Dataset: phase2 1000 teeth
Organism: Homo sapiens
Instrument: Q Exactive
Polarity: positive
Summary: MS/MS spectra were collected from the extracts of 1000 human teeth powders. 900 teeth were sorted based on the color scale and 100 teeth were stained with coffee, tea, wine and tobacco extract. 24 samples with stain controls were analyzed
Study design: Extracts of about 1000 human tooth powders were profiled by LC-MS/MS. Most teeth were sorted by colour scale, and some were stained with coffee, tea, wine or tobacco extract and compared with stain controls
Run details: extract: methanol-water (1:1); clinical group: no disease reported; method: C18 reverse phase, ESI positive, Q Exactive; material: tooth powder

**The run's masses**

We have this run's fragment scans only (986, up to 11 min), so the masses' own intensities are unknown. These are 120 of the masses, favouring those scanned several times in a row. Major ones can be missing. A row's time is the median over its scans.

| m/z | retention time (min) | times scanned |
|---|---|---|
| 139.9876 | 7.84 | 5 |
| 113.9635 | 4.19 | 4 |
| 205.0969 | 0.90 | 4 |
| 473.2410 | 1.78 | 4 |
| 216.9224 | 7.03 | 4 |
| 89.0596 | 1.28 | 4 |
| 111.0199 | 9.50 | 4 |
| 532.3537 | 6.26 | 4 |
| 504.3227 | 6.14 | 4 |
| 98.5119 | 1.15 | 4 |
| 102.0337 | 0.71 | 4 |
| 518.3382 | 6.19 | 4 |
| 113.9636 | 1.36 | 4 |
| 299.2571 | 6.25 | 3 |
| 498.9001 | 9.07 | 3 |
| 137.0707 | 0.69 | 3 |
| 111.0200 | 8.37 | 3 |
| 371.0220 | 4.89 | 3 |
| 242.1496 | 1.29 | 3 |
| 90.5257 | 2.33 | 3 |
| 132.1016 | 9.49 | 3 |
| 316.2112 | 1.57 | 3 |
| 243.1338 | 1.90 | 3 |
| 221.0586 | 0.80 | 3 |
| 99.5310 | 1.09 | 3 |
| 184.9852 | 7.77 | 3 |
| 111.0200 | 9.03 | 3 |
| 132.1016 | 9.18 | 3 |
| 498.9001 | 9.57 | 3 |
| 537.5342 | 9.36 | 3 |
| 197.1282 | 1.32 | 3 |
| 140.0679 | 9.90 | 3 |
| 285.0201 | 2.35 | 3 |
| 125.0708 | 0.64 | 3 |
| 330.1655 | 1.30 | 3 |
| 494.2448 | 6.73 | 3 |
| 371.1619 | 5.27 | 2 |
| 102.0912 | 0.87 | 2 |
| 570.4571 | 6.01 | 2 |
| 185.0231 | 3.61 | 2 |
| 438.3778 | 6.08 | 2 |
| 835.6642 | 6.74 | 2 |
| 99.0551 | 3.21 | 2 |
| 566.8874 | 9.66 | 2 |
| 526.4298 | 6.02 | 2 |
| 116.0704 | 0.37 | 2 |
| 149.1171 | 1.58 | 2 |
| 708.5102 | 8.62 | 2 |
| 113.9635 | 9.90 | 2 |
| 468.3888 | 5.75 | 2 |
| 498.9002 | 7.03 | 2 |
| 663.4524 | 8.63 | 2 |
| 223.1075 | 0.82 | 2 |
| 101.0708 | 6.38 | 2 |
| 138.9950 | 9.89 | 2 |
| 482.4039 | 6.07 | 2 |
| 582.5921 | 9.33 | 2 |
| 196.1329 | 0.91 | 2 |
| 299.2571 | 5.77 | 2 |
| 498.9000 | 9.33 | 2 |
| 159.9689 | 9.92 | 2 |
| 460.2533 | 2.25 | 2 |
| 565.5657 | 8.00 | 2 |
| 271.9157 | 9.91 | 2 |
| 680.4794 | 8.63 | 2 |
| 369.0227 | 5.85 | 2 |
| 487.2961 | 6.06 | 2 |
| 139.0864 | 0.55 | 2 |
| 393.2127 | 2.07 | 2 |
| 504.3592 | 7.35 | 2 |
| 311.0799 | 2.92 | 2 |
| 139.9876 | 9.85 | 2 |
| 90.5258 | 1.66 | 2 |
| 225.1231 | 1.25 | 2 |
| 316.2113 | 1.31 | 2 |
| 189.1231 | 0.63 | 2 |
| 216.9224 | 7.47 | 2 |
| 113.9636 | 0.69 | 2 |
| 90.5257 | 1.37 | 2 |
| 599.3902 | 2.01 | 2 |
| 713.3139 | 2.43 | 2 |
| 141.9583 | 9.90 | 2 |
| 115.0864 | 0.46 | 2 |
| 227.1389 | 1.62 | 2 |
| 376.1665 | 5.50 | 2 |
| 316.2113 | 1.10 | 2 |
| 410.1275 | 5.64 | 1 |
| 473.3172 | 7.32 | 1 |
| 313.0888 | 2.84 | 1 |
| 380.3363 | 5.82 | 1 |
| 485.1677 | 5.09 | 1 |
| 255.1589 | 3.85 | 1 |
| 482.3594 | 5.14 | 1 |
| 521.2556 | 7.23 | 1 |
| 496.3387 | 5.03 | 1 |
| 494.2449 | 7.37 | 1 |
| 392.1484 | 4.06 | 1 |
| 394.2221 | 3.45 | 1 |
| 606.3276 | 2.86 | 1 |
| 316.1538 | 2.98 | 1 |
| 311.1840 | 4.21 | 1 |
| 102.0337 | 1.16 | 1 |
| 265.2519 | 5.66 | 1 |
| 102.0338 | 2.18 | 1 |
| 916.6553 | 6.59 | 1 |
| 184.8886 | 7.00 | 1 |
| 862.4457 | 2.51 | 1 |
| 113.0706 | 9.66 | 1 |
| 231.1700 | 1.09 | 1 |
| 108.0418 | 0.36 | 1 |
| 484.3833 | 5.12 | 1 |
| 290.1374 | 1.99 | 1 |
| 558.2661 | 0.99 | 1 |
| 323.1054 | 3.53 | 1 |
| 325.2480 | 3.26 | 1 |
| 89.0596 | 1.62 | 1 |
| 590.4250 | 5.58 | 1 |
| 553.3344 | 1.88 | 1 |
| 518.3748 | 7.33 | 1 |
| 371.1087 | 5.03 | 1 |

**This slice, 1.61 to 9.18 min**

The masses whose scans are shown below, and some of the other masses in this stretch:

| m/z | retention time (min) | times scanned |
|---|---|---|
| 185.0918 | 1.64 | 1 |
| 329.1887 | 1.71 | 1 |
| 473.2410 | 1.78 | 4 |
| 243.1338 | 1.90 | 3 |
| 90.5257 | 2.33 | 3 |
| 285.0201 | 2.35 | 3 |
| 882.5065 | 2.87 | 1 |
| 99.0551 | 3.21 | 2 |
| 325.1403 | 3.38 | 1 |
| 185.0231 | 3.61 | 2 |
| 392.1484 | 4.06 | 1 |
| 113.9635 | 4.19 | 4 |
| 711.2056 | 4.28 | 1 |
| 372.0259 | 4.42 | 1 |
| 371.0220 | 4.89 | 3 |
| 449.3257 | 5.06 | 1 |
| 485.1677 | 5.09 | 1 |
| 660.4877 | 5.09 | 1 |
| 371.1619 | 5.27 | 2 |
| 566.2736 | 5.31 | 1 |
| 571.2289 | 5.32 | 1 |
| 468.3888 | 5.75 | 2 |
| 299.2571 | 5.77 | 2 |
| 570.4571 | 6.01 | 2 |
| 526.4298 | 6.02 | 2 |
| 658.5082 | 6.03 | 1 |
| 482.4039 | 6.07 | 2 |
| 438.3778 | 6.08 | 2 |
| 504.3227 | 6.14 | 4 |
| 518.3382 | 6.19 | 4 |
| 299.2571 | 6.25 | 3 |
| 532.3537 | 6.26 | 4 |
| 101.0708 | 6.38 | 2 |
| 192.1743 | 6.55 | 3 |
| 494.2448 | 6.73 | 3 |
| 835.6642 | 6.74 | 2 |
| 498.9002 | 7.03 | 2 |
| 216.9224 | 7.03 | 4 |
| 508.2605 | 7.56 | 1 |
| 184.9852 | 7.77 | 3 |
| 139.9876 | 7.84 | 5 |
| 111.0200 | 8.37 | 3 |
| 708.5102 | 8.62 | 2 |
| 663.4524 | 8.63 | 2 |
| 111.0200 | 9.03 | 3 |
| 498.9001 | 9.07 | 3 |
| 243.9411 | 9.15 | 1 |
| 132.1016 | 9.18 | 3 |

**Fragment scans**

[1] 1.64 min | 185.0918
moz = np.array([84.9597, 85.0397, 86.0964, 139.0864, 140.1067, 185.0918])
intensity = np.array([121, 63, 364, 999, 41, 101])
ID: C8H13N2O3+; most likely C8H12N2O3 as [M+H]+. No structure assigned. Confidence 0.86. Class: Carboxylic acids and derivatives.
Structure candidates for C8H12N2O3 [M+H]+, most likely first: 2-[(2-isocyanoacetyl)amino]-3-methylbutanoic acid, [C-]#[N+]CC(=O)NC(C(=O)O)C(C)C: 0.30 | 2-[(2-cyanoacetyl)amino]-3-methylbutanoic acid, CC(C)C(NC(=O)CC#N)C(=O)O: 0.16 | 3-methyl-2-(2-oxo-1H-imidazol-3-yl)butanoic acid, CC(C)C(C(=O)O)n1cc[nH]c1=O: 0.07 | 2-(2-oxo-1H-imidazol-3-yl)pentanoic acid, CCCC(C(=O)O)n1cc[nH]c1=O: 0.04 | none of these: 0.43
Peaks: m/z 185.0918 C8H13N2O3+ (precursor) | m/z 139.0864 C7H11N2O+ loss of CH2O2 | m/z 86.0964 C5H12N+ loss of C3HNO3 | m/z 85.0397 C3H5N2O+

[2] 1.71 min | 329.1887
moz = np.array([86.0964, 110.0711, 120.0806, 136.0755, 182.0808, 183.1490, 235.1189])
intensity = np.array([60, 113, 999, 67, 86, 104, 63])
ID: Tentative composition C16H29N2O3S+. Confidence 0.51.
Peaks: m/z 183.1490 C10H19N2O+ | m/z 182.0808 C9H12NO3+ | m/z 136.0755 C8H10NO+ | m/z 120.0806 C8H10N+ | m/z 86.0964 C5H12N+

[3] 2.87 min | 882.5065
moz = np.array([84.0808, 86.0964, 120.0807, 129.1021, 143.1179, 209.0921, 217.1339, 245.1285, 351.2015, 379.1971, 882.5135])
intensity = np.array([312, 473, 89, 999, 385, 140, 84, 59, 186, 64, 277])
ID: Fragments with one fitting formula: 143.1179 C7H15N2O+, 129.1021 C6H13N2O+, 120.0807 C8H10N+, 86.0964 C5H12N+, 84.0808 C5H10N+. Commonly read as 86.0964 (leucine or isoleucine immonium), 84.0808 (lysine or pipecolate immonium), though other structures fit.

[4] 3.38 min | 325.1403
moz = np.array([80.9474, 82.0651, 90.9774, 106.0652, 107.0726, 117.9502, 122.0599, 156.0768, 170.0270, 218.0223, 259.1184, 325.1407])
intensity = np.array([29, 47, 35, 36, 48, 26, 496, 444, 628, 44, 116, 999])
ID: Tentative composition C18H22NaO4+. Another ion of the same compound would help confirm this.

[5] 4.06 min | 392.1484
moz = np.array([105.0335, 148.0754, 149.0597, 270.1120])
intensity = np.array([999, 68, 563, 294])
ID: C23H22NO5+; most likely C23H21NO5 as [M+H]+. No structure assigned. Confidence 0.86. Class: Benzene and substituted derivatives.
Peaks: m/z 270.1120 C16H16NO3+ | m/z 149.0597 C9H9O2+ | m/z 148.0754 C9H10NO+ | m/z 105.0335 C7H5O+

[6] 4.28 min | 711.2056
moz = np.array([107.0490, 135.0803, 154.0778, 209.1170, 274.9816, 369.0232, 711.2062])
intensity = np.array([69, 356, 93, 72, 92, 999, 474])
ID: Ranked ion formulas (unconfirmed): C39H35O13+, score 0.59. If right, neutral C39H34O13, [M+H]+. If C39H35O13+: fragments: 209.1170 C12H17O3+, 135.0803 C9H11O+, 107.0490 C7H7O+.

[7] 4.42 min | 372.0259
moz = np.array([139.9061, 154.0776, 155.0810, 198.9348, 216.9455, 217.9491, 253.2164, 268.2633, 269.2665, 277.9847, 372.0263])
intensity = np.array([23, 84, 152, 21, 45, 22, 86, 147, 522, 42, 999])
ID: Reads as inorganic or metal-containing ion. This scan alone may not settle the call. Confidence 0.78.

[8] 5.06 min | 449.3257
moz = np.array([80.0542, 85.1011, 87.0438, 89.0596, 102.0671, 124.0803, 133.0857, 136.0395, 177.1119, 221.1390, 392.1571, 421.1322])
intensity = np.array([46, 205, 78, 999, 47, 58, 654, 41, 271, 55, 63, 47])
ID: Fragments with one fitting formula: 89.0596 C4H9O2+, 87.0438 C4H7O2+, 85.1011 C6H13+. Commonly read as 89.0596 (polyethylene glycol unit), though other structures fit.

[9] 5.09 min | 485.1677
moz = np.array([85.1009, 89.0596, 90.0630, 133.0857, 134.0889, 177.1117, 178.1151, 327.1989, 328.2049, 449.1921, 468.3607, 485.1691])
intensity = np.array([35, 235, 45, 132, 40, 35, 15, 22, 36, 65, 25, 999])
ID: Tentative composition C25H31ClNaO6+. Another ion of the same compound would help confirm this. Confidence 0.57.
Peaks: m/z 485.1691 C25H31ClNaO6+ (precursor) | m/z 449.1921 C25H30NaO6+ loss of HCl | m/z 85.1009 C6H13+

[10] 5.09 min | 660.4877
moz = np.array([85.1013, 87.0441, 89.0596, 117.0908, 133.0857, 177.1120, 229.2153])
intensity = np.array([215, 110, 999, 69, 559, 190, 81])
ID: [M+NH4]+ of C32H66O12; a weak lead is CCCCCCCCCCOCCOCCOCCOCCOCCOCCOCCOCCOCCOCCOCCO or something close to it. Confidence 0.59. Class: Organooxygen compounds.
Peaks: m/z 229.2153 C14H29O2+ | m/z 177.1120 C8H17O4+ | m/z 133.0857 C6H13O3+ | m/z 117.0908 C6H13O2+ | m/z 89.0596 C4H9O2+ | m/z 87.0441 C4H7O2+ | m/z 85.1013 C6H13+

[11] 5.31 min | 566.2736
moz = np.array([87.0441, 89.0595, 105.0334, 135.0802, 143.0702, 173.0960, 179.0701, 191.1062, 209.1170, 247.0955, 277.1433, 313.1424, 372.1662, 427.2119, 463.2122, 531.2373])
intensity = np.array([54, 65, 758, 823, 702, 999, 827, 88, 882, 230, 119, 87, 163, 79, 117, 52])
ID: Tentative composition C30H41NNaO8+. Another ion of the same compound would help confirm this. Confidence 0.74.
Peaks: m/z 463.2122 C28H31O6+ | m/z 427.2119 C25H31O6+ | m/z 372.1662 C17H26NO8+ | m/z 277.1433 C16H21O4+ | m/z 247.0955 C14H15O4+ | m/z 209.1170 C12H17O3+ | m/z 191.1062 C12H15O2+ | m/z 179.0701 C10H11O3+ | m/z 173.0960 C12H13O+ | m/z 143.0702 C7H11O3+ | m/z 135.0802 C9H11O+ | m/z 105.0334 C7H5O+ | m/z 87.0441 C4H7O2+

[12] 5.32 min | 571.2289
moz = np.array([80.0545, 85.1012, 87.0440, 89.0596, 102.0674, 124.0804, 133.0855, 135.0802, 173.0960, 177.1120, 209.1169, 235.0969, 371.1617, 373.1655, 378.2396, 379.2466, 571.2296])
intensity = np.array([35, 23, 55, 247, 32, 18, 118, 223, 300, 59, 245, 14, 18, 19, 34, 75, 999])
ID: Ranked ion formulas (unconfirmed): C27H40O11P+, score 0.67. If right, neutral C27H39O11P, [M+H]+. If C27H40O11P+: assigned product ions: 379.2466 C22H35O5+, 373.1655 C21H25O6+, 371.1617 C18H28O6P+, 235.0969 C13H15O4+, 209.1169 C12H17O3+, 177.1120 C8H17O4+, 173.0960 C12H13O+, 135.0802 C9H11O+, 133.0855 C6H13O3+, 89.0596 C4H9O2+, 87.0440 C4H7O2+, 85.1012 C6H13+.

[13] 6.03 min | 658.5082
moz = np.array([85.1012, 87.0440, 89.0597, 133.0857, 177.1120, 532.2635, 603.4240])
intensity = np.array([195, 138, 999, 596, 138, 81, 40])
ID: [M+NH4]+ of C33H68O11; a weak lead is C13-Alcohol-10-ethoxylate, CCCCCCCCCCCCCOCCOCCOCCOCCOCCOCCOCCOCCOCCOCCO or something close to it. Confidence 0.52. Class: Organooxygen compounds.
Structure candidates for C33H68O11 [M+NH4]+, most likely first: C13-Alcohol-10-ethoxylate, CCCCCCCCCCCCCOCCOCCOCCOCCOCCOCCOCCOCCOCCOCCO: 0.41 | CC(C)CCCCCCCCCCOCCOCCOCCOCCOCCOCCOCCOCCOCCOCCO: 0.05 | none of these: 0.54
Peaks: m/z 177.1120 C8H17O4+ | m/z 133.0857 C6H13O3+ | m/z 89.0597 C4H9O2+ | m/z 87.0440 C4H7O2+ | m/z 85.1012 C6H13+

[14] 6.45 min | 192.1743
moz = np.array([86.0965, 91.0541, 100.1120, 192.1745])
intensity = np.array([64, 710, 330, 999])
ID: [M]+ of C13H22N; a weak lead is Benzyl-triethylammonium, CC[N+](CC)(CC)Cc1ccccc1 or something close to it. Confidence 0.68. Class: Benzene and substituted derivatives.
Structure candidates for C13H22N [M]+, most likely first: Benzyl-triethylammonium, CC[N+](CC)(CC)Cc1ccccc1: 0.37 | none of these: 0.63
Peaks: m/z 192.1745 C13H22N+ (precursor) | m/z 100.1120 C6H14N+ loss of C7H8 | m/z 91.0541 C7H7+ | m/z 86.0965 C5H12N+

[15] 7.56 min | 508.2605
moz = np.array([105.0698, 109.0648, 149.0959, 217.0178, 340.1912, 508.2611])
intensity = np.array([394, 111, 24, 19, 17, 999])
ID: Fragments with one fitting formula: 149.0959 C10H13O+, 109.0648 C7H9O+, 105.0698 C8H9+.

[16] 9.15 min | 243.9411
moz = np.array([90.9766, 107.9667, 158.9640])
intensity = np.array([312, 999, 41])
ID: Reads as inorganic or metal-containing ion. Confidence 0.80.

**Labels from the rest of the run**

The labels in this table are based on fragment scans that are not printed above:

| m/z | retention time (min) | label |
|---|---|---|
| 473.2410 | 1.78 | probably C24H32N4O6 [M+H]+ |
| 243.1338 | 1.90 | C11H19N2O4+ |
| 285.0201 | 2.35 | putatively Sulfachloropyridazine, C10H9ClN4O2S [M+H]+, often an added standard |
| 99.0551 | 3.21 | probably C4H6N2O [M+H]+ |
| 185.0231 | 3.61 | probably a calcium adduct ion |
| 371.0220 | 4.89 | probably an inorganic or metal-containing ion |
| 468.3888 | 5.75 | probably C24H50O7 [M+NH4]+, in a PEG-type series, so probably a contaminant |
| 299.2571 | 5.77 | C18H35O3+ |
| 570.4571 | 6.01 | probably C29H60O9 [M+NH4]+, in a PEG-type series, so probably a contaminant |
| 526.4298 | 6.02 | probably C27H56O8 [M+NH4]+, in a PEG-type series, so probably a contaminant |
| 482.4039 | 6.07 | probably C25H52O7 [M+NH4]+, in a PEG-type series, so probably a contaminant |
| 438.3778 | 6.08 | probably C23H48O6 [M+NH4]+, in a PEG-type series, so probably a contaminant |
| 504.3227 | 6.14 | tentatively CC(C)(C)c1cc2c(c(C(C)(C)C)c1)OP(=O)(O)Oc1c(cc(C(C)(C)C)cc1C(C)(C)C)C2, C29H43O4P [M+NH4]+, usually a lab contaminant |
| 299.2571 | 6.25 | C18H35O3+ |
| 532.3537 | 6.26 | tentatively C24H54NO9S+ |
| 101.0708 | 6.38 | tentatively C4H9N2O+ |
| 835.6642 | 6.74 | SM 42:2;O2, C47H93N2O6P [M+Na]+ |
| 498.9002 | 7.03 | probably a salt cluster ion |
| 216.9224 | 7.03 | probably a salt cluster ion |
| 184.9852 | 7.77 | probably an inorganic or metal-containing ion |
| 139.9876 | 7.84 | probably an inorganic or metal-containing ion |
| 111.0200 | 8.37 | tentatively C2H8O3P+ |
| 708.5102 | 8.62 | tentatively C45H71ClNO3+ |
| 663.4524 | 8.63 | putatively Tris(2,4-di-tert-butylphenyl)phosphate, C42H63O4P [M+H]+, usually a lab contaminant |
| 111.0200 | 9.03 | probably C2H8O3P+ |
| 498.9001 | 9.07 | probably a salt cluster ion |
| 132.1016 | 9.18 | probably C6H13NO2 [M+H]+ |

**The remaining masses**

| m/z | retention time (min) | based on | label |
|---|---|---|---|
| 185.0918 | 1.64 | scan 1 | probably C8H12N2O3 [M+H]+ |
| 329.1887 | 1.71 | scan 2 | tentatively C16H29N2O3S+ |
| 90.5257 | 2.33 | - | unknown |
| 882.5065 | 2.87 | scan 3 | unknown |
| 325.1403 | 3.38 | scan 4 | tentatively C18H22NaO4+ |
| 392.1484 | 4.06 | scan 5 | probably C23H21NO5 [M+H]+ |
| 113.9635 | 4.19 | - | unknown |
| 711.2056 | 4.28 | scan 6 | unknown |
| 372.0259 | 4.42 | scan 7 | probably an inorganic or metal-containing ion |
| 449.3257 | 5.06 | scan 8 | unknown |
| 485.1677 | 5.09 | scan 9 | tentatively C25H31ClNaO6+ |
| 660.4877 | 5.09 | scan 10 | tentatively CCCCCCCCCCOCCOCCOCCOCCOCCOCCOCCOCCOCCOCCOCCO or an isomer, C32H66O12 [M+NH4]+, usually a lab contaminant |
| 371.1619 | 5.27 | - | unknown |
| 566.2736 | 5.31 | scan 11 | tentatively C30H41NNaO8+ |
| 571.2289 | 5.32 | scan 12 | unknown |
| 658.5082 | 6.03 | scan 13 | tentatively C13-Alcohol-10-ethoxylate or an isomer, C33H68O11 [M+NH4]+, usually a lab contaminant |
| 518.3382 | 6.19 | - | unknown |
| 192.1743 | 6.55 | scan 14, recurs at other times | tentatively Benzyl-triethylammonium or an isomer, C13H22N [M]+, usually a lab contaminant (perhaps background, or a peak's tail) |
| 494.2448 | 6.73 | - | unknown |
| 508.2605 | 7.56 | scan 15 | unknown |
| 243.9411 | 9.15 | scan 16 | probably an inorganic or metal-containing ion |